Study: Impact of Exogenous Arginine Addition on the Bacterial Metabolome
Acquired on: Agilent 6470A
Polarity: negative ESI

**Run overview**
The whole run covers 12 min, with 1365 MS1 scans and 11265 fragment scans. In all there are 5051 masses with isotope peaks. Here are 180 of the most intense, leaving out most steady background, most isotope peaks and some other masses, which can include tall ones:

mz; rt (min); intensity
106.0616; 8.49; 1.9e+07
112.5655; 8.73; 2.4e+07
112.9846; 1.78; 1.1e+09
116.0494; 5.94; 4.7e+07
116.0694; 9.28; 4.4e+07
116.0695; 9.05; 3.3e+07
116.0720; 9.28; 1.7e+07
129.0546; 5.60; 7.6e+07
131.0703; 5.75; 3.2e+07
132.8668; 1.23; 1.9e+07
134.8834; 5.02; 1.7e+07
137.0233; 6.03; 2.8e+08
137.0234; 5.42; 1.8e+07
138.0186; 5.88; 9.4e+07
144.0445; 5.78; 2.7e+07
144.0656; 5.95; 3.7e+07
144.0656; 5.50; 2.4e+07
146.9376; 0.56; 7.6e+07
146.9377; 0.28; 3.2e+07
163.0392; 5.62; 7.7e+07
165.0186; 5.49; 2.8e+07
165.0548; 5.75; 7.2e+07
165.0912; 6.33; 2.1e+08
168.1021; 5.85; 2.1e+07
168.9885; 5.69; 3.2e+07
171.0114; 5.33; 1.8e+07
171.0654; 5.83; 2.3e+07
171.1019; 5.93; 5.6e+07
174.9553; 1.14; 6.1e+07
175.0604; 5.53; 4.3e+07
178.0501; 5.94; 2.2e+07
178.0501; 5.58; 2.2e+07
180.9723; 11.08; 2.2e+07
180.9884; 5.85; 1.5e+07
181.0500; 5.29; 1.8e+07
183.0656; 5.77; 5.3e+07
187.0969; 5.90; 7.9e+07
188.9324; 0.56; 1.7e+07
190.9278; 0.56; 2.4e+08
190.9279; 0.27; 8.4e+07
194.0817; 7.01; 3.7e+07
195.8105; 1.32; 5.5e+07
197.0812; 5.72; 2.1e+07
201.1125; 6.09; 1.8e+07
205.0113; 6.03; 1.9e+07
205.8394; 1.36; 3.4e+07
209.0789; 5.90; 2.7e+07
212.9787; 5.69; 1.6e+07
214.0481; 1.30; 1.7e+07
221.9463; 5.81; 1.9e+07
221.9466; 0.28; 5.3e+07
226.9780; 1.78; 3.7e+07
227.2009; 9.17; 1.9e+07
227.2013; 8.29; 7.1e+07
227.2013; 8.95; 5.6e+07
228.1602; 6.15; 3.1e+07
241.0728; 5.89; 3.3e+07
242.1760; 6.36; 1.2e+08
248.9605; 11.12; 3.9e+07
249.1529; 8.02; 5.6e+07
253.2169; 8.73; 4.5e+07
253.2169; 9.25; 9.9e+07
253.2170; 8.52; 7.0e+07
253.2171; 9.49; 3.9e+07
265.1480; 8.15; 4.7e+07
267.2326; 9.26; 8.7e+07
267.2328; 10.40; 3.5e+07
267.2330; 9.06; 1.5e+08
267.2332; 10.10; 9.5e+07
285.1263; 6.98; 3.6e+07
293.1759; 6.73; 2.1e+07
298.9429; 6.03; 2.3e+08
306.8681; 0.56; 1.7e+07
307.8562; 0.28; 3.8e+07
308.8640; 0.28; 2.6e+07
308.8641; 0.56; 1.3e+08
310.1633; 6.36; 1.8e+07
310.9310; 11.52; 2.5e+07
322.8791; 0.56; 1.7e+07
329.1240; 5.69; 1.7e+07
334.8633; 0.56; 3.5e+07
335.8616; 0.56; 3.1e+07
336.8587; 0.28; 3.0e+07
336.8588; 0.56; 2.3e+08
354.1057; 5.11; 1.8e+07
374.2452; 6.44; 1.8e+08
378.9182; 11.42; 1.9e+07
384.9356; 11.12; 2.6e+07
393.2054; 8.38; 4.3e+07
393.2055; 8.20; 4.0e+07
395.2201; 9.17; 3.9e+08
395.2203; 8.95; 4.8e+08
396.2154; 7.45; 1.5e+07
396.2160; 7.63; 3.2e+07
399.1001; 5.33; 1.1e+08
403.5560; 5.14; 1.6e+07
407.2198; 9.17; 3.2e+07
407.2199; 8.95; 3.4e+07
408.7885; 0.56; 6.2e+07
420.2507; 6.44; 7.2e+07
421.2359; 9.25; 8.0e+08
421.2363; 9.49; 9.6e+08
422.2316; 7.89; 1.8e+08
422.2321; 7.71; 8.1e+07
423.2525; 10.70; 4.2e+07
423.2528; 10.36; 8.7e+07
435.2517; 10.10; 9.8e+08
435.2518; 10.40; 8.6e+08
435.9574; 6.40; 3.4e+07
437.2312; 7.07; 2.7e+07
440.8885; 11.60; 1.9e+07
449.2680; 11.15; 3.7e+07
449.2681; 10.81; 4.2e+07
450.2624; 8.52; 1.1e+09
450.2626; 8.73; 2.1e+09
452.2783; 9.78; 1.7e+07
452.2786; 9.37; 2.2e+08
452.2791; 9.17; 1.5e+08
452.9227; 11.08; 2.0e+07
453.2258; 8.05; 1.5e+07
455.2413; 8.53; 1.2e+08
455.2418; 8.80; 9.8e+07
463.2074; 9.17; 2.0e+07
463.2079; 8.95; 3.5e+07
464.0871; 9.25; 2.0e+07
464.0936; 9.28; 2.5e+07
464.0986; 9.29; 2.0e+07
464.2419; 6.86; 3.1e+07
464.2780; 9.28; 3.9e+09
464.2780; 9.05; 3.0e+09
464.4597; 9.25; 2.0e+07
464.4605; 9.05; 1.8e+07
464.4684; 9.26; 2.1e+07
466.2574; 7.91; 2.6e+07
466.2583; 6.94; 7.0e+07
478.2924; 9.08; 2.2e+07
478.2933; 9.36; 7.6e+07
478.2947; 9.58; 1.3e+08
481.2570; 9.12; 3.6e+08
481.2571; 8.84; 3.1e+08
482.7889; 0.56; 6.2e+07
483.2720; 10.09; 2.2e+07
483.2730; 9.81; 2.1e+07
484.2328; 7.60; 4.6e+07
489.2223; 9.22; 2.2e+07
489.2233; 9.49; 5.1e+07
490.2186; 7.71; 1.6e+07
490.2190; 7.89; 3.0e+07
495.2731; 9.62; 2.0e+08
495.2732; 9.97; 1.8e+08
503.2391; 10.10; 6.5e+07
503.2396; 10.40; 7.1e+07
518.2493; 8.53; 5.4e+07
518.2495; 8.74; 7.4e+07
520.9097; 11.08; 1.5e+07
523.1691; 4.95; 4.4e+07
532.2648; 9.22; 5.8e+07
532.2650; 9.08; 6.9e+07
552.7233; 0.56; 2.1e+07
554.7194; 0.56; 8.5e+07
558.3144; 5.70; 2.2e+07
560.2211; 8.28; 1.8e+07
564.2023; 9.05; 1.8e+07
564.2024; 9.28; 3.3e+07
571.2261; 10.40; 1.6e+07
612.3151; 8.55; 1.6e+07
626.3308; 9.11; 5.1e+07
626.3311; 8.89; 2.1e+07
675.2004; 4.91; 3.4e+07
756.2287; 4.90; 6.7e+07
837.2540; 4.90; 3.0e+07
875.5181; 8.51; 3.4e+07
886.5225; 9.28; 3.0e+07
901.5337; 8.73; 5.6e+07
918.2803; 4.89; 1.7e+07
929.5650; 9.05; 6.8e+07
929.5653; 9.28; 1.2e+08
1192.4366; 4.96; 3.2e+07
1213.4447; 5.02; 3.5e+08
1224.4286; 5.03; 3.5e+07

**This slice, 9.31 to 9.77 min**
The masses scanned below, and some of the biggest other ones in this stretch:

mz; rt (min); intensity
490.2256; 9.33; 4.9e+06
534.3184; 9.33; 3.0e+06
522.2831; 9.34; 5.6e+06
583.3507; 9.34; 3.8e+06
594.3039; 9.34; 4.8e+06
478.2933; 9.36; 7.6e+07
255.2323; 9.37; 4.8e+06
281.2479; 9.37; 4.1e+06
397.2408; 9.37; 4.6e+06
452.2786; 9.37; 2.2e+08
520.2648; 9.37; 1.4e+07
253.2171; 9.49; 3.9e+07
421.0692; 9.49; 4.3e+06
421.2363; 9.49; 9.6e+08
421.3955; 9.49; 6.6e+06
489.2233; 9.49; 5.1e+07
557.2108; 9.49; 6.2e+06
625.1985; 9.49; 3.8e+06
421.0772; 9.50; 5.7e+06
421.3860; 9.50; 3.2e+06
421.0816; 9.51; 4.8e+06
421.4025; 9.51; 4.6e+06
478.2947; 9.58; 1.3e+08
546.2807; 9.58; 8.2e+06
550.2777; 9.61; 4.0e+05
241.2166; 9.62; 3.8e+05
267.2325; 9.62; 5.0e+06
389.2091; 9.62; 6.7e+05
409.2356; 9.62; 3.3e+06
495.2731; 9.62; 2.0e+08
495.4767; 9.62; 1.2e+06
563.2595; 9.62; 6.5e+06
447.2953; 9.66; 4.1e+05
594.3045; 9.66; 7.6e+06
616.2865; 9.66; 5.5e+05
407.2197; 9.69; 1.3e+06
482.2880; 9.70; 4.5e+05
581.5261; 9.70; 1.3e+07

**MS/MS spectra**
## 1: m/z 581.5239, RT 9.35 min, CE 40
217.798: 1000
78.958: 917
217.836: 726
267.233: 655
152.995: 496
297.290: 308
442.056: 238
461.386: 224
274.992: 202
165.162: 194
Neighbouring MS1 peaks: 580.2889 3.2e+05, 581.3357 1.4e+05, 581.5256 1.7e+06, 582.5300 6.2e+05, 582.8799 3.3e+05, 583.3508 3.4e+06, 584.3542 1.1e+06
Ion formula probably C35H69N2O4-. A better scan would help confirm this. Much of the strong signal is not assigned to this ion.

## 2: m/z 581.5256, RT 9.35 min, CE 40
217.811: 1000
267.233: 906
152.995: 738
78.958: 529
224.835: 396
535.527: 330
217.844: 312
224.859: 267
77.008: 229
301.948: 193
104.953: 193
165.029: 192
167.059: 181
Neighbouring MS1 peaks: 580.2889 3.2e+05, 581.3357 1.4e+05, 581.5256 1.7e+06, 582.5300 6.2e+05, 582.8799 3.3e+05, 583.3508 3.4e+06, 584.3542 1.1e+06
Ion formula probably C35H69N2O4-. A better scan would help confirm this. Much of the strong signal is not assigned to this ion.

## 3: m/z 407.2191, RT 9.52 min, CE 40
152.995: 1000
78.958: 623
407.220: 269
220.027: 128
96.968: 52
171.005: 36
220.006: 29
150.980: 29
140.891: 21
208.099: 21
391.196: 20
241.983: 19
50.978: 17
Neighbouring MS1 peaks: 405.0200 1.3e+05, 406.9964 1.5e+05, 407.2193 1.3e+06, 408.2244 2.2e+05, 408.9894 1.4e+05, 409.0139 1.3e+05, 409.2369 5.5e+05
The ion is C19H36O7P-. Possibly formed in the source. (p = 1.00).
Peaks:
- 78.958 = O3P-
- 96.968 = H2O4P-
- 152.995 = C3H6O5P-
- 407.220 = C19H36O7P- (precursor)

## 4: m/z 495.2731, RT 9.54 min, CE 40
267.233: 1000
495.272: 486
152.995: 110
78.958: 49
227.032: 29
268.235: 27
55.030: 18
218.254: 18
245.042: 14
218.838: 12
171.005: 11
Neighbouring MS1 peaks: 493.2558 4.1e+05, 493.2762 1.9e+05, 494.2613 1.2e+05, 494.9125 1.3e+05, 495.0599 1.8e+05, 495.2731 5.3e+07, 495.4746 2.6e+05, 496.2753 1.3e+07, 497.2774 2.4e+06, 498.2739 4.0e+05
lysophosphatidylglycerol; LPG 17:1; C23H45O9P; [M-H]-.
Peaks:
- 78.958 = O3P-
- 152.995 = C3H6O5P-
- 267.233 = C17H31O2-
- 495.272 = C23H44O9P- (precursor)

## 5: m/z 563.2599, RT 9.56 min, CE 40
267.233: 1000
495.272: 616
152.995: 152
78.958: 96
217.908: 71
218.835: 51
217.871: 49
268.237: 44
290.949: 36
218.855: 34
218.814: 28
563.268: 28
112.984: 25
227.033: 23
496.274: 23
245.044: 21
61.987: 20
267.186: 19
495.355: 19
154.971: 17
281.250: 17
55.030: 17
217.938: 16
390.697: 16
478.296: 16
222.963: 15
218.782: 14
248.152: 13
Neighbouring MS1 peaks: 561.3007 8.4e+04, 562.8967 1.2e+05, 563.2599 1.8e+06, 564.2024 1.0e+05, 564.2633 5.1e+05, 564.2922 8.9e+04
Appears at about the same time as scan 4, and the two masses fit one molecule, C23H45O9P, as [M-H]- there and [M-H+HCOONa]- here. Likely the lipid LPG 17:1 (C23H45O9P, [M-H+HCOONa]-). Another ion of the same compound would help confirm this. (p = 0.83).
Peaks:
- 78.958 = O3P-
- 267.233 = C17H31O2-

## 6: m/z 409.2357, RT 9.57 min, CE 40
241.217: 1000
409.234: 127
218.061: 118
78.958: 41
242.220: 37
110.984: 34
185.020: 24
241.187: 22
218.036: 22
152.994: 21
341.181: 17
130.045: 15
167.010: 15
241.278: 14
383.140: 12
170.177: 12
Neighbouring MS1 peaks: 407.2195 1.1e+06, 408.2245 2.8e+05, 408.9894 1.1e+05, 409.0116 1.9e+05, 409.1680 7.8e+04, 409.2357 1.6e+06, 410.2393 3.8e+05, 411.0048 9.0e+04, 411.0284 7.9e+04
Likely formula C19H39O7P ([M-H]-, ion C19H38O7P-). (p = 0.80).
Peaks:
- 78.958 = O3P-
- 241.217 = C15H29O2-
- 409.234 = C19H38O7P- (precursor)
Structure candidates for C19H39O7P [M-H]-, most likely first:
- CCCCCCCCCCCCCCC(=O)OCC(O)COP(=O)(O)OC (in silico), p=0.12
- CCC(C)CCCCCCCCCCC(=O)OCC(O)COP(=O)(O)OC (in silico), p=0.05
- not listed, p=0.83

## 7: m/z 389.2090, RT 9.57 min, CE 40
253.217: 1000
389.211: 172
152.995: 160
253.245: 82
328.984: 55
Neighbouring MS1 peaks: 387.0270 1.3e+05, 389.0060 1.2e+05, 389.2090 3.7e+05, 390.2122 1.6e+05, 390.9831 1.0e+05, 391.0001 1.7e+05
Ion formula probably C19H34O6P-. (p = 0.72).
Peaks:
- 152.995 = C3H6O5P-
- 253.217 = C16H29O2-
- 389.211 = C19H34O6P- (precursor)
Structure candidates for C19H35O6P [M-H]-, most likely first:
- CCCCCCC=CCCCCCCCC(=O)OCC1COP(=O)(O)O1, p=0.26
- not listed, p=0.74

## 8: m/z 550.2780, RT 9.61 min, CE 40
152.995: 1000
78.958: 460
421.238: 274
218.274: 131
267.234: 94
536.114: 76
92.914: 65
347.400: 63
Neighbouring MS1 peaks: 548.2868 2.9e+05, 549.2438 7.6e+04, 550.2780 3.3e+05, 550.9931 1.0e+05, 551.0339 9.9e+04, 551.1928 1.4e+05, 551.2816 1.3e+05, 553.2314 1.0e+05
Tentatively CCCCCCCC=CCCCCCCCC(=O)OCC(O)COP(=O)(O)OCC(NC(C)=O)C(=O)O or a related isomer (C25H46NO10P, [M-H]-). (p = 0.52).
Peaks:
- 78.958 = O3P-
- 152.995 = C3H6O5P-
- 267.234 = C17H31O2-
Structure candidates for C25H46NO10P [M-H]-, most likely first:
- CCCCCCCC=CCCCCCCCC(=O)OCC(O)COP(=O)(O)OCC(NC(C)=O)C(=O)O, p=0.39
- not listed, p=0.61

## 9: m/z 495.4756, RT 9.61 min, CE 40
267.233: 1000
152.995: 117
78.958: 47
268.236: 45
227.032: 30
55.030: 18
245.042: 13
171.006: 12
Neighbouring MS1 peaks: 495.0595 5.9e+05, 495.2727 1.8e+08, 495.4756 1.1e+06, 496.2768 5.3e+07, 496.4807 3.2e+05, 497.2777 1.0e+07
Tentative formulas, best first: C32H63O3-, score 0.71. Top candidate: [M-H]- of C32H64O3. The spectrum may be mixed.

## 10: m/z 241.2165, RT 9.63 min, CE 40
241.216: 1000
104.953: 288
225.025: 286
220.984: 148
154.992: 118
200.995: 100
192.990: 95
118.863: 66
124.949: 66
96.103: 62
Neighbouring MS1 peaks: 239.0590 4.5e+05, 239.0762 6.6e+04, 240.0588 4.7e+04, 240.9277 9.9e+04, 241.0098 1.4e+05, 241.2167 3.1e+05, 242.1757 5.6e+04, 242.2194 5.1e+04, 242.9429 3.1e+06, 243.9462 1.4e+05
Appears at about the same time as scan 6, whose fragments include this mass, so it may be a piece formed before the scan. From this scan alone: Ion formula probably C15H29O2-. A better scan would help confirm this.

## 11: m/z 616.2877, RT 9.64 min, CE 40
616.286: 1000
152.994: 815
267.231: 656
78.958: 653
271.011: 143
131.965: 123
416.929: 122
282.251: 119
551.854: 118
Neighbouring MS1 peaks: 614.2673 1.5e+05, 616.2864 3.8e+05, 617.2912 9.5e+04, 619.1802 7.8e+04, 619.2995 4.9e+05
Likely formula C27H50NO11P ([M+Na-2H]-, ion C27H48NNaO11P-). Another ion of the same compound would help confirm this. (p = 0.87).
Peaks:
- 78.958 = O3P-
- 616.286 = C27H48NNaO11P- (precursor)

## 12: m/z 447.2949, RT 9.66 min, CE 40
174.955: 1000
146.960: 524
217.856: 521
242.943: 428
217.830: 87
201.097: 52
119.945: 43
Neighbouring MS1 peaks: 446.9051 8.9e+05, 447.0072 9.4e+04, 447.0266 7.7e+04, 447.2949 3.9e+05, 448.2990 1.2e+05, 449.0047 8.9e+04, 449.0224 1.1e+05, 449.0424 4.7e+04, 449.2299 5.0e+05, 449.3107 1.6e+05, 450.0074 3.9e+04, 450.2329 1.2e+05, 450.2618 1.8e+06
The ion is C23H43O8-. A better scan would help confirm this. Much of the strong signal is not assigned to this ion. The spectrum may be mixed.

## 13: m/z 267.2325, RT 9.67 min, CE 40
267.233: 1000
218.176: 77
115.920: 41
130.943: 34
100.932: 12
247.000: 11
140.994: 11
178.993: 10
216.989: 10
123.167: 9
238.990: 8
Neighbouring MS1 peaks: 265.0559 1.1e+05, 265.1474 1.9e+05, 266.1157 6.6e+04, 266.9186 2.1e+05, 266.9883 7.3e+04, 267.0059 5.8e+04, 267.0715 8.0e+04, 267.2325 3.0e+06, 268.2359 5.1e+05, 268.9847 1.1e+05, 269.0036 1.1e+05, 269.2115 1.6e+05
Comes out with scan 4, whose fragments include this mass, so it may be a piece formed before the scan. Going by this scan only: Ion formula probably C17H31O2-. Possibly formed in the source.

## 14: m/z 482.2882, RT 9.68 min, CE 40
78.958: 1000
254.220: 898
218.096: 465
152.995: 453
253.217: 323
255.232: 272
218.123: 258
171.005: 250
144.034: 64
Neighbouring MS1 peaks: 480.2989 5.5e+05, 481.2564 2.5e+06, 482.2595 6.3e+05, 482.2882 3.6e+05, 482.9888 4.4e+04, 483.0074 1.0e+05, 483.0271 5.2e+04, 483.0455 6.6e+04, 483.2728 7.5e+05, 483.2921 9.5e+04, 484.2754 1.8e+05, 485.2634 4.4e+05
Ion formula probably C22H45NO8P-. Another ion of the same compound would help confirm this. (p = 0.88) The spectrum may be mixed.
Peaks:
- 78.958 = O3P-
- 152.995 = C3H6O5P-
- 171.005 = C3H8O6P-
- 253.217 = C16H29O2-
- 255.232 = C16H31O2-

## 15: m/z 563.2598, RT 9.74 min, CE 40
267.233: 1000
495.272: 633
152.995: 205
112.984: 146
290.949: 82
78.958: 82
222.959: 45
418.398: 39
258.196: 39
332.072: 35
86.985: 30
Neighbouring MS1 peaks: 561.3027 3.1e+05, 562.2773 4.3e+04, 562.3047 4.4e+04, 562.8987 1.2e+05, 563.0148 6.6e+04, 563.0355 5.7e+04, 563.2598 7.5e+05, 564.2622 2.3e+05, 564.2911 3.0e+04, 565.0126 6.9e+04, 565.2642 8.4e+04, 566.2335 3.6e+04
Comes out with scan 4, and together they fit one molecule, C23H45O9P, as [M-H]- there and [M-H+HCOONa]- here. So this ion is probably C24H45NaO11P-.
Peaks:
- 78.958 = O3P-
- 112.984 = C2H2NaO4-
- 267.233 = C17H31O2-

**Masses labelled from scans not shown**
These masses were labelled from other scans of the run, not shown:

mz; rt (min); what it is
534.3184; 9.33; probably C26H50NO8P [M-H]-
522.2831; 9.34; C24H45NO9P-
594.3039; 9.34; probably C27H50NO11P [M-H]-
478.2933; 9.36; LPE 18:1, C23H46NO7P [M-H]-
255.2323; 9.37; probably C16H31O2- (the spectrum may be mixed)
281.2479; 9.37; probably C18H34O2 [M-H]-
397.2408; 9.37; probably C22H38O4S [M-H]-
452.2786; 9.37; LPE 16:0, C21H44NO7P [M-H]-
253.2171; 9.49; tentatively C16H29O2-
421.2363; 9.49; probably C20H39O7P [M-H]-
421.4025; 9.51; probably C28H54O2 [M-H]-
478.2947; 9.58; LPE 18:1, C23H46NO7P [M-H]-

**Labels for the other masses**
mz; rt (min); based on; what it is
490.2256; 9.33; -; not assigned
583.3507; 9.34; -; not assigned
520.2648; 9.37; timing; probably [M-H+HCOONa]- of the molecule that gives 452.2786 (LPE 16:0)
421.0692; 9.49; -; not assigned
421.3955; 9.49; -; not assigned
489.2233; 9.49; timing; probably [M-H+HCOONa]- of the molecule that gives 421.2363 (C20H39O7P)
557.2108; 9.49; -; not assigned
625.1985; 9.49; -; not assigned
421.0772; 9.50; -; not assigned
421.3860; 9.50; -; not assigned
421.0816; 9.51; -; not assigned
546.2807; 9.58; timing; probably [M-H+HCOONa]- of the molecule that gives 478.2947 (LPE 18:1)
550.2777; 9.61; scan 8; tentatively CCCCCCCC=CCCCCCCCC(=O)OCC(O)COP(=O)(O)OCC(NC(C)=O)C(=O)O or an isomer, C25H46NO10P [M-H]-
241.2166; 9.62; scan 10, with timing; C15H29O2-, probably an in-source fragment of the molecule that gives 409.2356 (C19H39O7P)
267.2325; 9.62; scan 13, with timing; C17H31O2-, probably an in-source fragment of the molecule that gives 495.2731 (LPG 17:1)
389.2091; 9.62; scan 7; tentatively C19H34O6P-
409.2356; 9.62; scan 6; probably C19H39O7P [M-H]-
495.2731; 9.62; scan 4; LPG 17:1, C23H45O9P [M-H]-
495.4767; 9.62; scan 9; not assigned
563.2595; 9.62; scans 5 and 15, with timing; probably [M-H+HCOONa]- of the molecule that gives 495.2731 (LPG 17:1)
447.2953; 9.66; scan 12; probably C23H43O8- (the spectrum may be mixed)
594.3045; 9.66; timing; probably [M-H]- of the molecule that gives 616.2865 (C27H50NO11P)
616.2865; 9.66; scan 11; probably C27H50NO11P [M+Na-2H]-
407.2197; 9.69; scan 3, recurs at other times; C19H36O7P- (perhaps background, or a peak's tail)
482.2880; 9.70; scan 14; tentatively C22H45NO8P- (the spectrum may be mixed)
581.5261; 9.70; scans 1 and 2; tentatively C35H69N2O4- (the spectrum may be mixed)

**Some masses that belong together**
- At 9.37 min, 2 masses probably come from one molecule, LPE 16:0 (C21H44NO7P): 452.2786 [M-H]- and 520.2648 [M-H+HCOONa]-.
- At 9.49 min, 2 masses probably come from one molecule, C20H39O7P: 421.2363 [M-H]- and 489.2233 [M-H+HCOONa]-.
- At 9.58 min, 2 masses probably come from one molecule, LPE 18:1 (C23H46NO7P): 478.2947 [M-H]- and 546.2807 [M-H+HCOONa]-.
- At 9.62 min, 3 masses probably come from one molecule, LPG 17:1 (C23H45O9P): 495.2731 [M-H]-, 563.2595 [M-H+HCOONa]- and 267.2325 fragment.
- At 9.62 min, 2 masses probably come from one molecule, C19H39O7P: 409.2356 [M-H]- and 241.2166 fragment.
- At 9.66 min, 2 masses probably come from one molecule, C27H50NO11P: 616.2865 [M+Na-2H]- and 594.3045 [M-H]-.